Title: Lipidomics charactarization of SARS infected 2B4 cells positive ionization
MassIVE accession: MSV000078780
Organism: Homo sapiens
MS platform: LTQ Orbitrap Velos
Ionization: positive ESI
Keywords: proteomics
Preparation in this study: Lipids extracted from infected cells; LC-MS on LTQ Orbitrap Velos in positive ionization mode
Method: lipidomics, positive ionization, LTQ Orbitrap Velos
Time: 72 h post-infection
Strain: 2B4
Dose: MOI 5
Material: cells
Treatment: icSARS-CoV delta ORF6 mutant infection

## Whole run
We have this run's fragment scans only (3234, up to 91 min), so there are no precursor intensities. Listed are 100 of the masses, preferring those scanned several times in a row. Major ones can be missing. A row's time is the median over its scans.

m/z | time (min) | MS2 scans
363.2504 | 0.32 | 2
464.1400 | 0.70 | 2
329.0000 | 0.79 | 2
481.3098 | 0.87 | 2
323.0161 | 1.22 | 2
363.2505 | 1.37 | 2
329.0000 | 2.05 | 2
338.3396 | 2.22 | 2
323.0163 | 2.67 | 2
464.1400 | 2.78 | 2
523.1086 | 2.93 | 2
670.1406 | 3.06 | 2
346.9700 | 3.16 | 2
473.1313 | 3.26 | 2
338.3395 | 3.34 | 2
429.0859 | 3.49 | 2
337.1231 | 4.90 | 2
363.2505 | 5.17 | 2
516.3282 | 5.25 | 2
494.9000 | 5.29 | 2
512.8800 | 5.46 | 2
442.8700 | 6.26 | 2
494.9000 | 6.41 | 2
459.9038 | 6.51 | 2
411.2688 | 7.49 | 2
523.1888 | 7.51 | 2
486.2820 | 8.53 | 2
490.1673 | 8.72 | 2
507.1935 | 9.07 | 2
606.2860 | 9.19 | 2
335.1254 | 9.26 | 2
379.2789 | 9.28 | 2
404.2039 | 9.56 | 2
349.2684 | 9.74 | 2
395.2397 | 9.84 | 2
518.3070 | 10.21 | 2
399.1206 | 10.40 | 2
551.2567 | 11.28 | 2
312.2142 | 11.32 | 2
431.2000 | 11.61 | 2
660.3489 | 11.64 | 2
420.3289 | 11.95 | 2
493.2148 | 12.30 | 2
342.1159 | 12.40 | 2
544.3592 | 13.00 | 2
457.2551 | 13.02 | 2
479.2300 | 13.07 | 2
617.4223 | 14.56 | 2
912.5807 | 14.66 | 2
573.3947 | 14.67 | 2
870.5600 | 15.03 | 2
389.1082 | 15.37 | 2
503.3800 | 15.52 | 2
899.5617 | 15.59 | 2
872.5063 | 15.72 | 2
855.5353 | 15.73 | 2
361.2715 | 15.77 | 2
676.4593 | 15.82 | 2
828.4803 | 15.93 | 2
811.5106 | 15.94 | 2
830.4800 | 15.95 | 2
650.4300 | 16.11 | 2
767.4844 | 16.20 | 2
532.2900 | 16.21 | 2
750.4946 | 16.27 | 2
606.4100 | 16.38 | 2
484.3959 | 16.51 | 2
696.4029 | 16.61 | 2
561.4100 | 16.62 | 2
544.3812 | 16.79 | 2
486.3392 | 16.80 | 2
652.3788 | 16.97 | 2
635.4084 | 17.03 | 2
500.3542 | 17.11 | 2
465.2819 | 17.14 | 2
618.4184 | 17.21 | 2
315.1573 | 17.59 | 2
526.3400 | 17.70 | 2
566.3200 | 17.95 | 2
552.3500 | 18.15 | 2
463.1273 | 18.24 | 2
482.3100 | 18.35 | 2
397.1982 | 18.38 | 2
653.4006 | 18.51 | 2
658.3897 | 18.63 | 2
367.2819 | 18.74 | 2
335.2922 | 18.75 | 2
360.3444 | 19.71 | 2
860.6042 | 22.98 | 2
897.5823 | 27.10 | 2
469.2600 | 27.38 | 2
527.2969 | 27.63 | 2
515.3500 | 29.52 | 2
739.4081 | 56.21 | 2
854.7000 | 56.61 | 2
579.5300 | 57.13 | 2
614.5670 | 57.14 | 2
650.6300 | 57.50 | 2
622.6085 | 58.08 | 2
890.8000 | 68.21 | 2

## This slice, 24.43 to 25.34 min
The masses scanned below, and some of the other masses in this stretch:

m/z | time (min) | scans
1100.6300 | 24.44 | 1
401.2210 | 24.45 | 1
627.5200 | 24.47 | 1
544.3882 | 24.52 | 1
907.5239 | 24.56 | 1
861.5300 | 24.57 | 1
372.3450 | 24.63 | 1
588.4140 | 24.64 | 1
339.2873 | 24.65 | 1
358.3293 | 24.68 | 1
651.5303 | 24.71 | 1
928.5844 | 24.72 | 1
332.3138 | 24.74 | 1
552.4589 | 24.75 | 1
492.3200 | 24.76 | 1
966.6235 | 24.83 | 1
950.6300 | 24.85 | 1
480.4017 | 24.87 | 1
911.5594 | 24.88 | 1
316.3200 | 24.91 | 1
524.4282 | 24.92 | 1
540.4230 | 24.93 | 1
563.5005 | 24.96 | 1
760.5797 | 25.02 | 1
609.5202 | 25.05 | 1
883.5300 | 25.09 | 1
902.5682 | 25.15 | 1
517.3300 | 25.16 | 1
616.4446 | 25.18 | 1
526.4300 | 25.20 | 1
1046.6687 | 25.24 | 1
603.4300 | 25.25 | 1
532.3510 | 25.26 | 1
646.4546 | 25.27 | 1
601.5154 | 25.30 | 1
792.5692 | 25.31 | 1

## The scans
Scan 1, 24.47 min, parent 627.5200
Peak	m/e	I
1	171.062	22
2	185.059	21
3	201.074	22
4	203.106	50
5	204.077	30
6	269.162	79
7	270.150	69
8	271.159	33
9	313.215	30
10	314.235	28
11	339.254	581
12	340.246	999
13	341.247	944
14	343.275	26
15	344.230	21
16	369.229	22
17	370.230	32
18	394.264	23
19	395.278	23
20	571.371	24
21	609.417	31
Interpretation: Tentative composition C41H69O4+. What was isolated is the M+2 isotope of that ion. Estimated probability 0.66.

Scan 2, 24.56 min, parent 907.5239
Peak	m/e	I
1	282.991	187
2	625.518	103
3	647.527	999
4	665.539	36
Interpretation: Ion C47H81NaO13P+, likely [M+Na]+ of C47H81O13P; structure open. This scan alone may not settle the call. Estimated probability 0.73.

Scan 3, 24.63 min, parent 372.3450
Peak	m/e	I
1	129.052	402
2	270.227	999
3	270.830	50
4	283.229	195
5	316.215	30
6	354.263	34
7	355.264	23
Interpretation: Tentative composition C22H46NO3+. This scan alone may not settle the call. Much of the strong signal is not assigned to this ion.

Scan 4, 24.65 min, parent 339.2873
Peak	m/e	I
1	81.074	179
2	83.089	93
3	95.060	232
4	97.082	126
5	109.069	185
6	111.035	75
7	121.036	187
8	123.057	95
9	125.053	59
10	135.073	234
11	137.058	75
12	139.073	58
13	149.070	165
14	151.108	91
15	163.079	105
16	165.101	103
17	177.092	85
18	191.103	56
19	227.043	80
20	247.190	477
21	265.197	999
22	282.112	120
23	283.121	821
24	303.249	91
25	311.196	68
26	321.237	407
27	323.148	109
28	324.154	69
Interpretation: Tentative composition C21H39O3+. This scan alone may not settle the call. Much of the strong signal is not assigned to this ion.

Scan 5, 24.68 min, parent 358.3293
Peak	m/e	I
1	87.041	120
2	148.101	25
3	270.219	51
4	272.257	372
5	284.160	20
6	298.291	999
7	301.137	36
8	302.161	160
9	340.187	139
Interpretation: The ion is C21H44NO3+. This scan alone may not settle the call.

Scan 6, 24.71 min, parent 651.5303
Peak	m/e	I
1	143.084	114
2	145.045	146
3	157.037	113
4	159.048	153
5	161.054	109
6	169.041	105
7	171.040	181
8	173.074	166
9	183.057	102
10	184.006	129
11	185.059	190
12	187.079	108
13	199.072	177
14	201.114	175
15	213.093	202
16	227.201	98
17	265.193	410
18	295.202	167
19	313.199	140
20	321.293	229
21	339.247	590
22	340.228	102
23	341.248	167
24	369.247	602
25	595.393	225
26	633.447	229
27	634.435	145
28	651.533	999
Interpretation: Tentative composition C43H71O4+. This scan alone may not settle the call. Much of the strong signal is not assigned to this ion.

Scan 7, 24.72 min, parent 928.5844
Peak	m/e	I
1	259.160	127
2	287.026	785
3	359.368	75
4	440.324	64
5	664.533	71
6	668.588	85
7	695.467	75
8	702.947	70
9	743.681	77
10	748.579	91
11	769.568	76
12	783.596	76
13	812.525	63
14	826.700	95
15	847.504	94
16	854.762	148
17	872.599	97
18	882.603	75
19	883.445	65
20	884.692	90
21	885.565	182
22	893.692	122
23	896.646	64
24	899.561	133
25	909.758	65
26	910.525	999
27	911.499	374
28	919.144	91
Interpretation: Tentative composition C49H87NO13P+. This scan alone may not settle the call.

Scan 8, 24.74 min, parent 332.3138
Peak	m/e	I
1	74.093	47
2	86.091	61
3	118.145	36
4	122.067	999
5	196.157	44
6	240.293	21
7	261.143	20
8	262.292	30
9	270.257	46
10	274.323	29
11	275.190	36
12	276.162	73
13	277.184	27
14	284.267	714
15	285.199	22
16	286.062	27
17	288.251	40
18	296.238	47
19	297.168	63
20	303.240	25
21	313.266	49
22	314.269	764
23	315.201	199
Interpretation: Tentative composition C19H42NO3+. This scan alone may not settle the call.

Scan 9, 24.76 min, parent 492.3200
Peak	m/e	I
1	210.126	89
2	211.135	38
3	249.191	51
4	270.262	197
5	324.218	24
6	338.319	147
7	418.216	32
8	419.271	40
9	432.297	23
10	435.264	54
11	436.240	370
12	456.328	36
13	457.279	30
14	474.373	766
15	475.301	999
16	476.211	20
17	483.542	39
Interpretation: Tentative composition C28H47NO4P+. Another ion of the same compound would help confirm this.

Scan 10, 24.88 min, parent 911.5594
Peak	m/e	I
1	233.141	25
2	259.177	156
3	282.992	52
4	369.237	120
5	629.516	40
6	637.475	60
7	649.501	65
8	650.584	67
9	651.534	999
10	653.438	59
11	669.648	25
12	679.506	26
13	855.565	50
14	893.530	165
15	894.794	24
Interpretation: Likely the lipid PI 40:6 (C49H83O13P, [M+H]+). Estimated probability 0.75.
Peak formulas, by exact mass: m/z 855.565 C47H84O11P+ (C2O2 lost)

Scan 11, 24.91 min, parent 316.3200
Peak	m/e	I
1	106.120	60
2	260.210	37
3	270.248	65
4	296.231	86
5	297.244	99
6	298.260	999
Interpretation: Tentative composition C19H42NO2+. This scan alone may not settle the call.

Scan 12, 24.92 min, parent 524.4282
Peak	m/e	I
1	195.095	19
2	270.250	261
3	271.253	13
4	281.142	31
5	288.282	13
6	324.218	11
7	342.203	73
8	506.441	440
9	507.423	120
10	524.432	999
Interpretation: Tentative composition C31H58NO5+. This scan alone may not settle the call.

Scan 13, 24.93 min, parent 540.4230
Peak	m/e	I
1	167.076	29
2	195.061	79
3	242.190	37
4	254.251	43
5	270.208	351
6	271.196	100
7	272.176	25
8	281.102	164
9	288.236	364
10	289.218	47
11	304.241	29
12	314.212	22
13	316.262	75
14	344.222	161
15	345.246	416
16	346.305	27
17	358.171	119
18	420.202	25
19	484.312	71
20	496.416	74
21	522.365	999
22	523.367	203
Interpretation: Tentative composition C31H58NO6+. This scan alone may not settle the call.

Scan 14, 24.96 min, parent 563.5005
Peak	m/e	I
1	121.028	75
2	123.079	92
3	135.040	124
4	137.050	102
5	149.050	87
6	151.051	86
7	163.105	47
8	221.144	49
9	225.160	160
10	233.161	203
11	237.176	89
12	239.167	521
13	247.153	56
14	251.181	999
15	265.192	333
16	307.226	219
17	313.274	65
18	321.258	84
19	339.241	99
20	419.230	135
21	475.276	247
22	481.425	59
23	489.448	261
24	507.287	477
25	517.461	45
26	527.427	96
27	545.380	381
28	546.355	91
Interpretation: The ion is C36H67O4+. This scan alone may not settle the call.

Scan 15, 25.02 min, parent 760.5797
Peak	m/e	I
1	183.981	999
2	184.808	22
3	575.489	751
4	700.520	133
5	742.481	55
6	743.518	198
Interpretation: Tentative composition C42H83NO8P+. This scan alone may not settle the call. Much of the strong signal is not assigned to this ion.

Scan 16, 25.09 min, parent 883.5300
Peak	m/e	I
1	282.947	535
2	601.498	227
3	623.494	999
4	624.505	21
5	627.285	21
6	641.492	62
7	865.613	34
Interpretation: Tentatively the lipid PI 38:6 (C47H79O13P, [M+H]+). Estimated probability 0.67.
Peak formulas, by exact mass: m/z 282.947 C6H4O11P+

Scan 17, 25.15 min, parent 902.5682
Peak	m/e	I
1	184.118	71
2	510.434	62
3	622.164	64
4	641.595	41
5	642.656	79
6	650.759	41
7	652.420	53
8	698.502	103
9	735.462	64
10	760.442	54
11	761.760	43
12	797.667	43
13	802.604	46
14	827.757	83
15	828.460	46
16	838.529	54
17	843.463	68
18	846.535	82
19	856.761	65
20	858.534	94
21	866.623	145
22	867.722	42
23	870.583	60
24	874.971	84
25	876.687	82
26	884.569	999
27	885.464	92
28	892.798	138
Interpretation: Tentative composition C47H85NO13P+. Another ion of the same compound would help confirm this. Estimated probability 0.72.
Peak formulas, by exact mass: m/z 884.569 C47H83NO12P+ (H2O lost) | m/z 760.442 C38H67NO12P+

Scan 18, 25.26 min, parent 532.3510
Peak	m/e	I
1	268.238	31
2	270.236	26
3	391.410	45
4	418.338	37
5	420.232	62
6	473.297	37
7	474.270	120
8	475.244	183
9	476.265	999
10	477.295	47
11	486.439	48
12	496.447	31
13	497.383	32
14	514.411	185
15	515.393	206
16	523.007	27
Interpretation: Tentative composition C31H51NO4P+. Another ion of the same compound would help confirm this. Much of the strong signal is not assigned to this ion.

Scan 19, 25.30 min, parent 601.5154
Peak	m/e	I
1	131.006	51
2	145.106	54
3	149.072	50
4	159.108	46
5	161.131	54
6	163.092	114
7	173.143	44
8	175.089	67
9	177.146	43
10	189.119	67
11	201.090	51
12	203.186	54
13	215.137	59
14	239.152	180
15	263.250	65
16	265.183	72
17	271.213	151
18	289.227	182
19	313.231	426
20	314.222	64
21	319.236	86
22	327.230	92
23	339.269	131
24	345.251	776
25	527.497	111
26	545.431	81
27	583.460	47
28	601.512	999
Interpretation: The ion is C39H69O4+. This scan alone may not settle the call. Much of the strong signal is not assigned to this ion.

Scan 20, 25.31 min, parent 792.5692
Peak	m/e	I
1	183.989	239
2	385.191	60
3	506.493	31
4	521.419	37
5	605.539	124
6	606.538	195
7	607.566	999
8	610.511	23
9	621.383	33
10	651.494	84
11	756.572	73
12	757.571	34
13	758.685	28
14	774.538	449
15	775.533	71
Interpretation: Fragments are those of a phosphatidylserine. Mass fits PS 36:0, C42H82NO10P, as [M+H]+. Sum composition; the individual chains are not resolved.
Peak formulas, by exact mass: m/z 607.566 C39H75O4+

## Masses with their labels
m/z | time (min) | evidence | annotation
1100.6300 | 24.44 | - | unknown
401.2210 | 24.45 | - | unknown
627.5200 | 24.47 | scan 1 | perhaps an isotope peak of C41H69O4+
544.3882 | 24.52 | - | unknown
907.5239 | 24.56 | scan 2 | probably C47H81O13P [M+Na]+
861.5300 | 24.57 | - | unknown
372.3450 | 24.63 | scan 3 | tentatively C22H46NO3+ (the spectrum may be mixed)
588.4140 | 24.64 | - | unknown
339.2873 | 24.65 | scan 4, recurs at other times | tentatively C21H39O3+ (the spectrum may be mixed) (perhaps background, or a peak's tail)
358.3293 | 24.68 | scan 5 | probably C21H44NO3+
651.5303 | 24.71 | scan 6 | tentatively C43H71O4+ (the spectrum may be mixed)
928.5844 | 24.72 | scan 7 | tentatively C49H87NO13P+
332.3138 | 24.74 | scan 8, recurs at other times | tentatively C19H42NO3+ (perhaps background, or a peak's tail)
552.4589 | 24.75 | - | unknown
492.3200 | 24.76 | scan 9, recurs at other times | tentatively C28H47NO4P+ (perhaps background, or a peak's tail)
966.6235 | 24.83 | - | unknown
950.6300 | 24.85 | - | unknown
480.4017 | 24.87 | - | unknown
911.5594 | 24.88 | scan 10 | likely PI 40:6, C49H83O13P [M+H]+
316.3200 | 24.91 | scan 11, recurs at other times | tentatively C19H42NO2+ (perhaps background, or a peak's tail)
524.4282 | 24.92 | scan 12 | tentatively C31H58NO5+
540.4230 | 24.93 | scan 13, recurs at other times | tentatively C31H58NO6+ (perhaps background, or a peak's tail)
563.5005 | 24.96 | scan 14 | probably C36H67O4+
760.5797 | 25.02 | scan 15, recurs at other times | tentatively C42H83NO8P+ (the spectrum may be mixed) (perhaps background, or a peak's tail)
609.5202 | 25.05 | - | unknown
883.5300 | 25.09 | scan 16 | tentatively PI 38:6, C47H79O13P [M+H]+
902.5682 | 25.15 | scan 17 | tentatively C47H85NO13P+
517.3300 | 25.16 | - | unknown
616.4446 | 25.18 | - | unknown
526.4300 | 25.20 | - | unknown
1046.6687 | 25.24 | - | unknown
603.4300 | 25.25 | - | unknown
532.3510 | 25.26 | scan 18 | tentatively C31H51NO4P+ (the spectrum may be mixed)
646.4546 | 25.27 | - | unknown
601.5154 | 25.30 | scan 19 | probably C39H69O4+ (the spectrum may be mixed)
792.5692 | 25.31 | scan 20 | PS 36:0, C42H82NO10P [M+H]+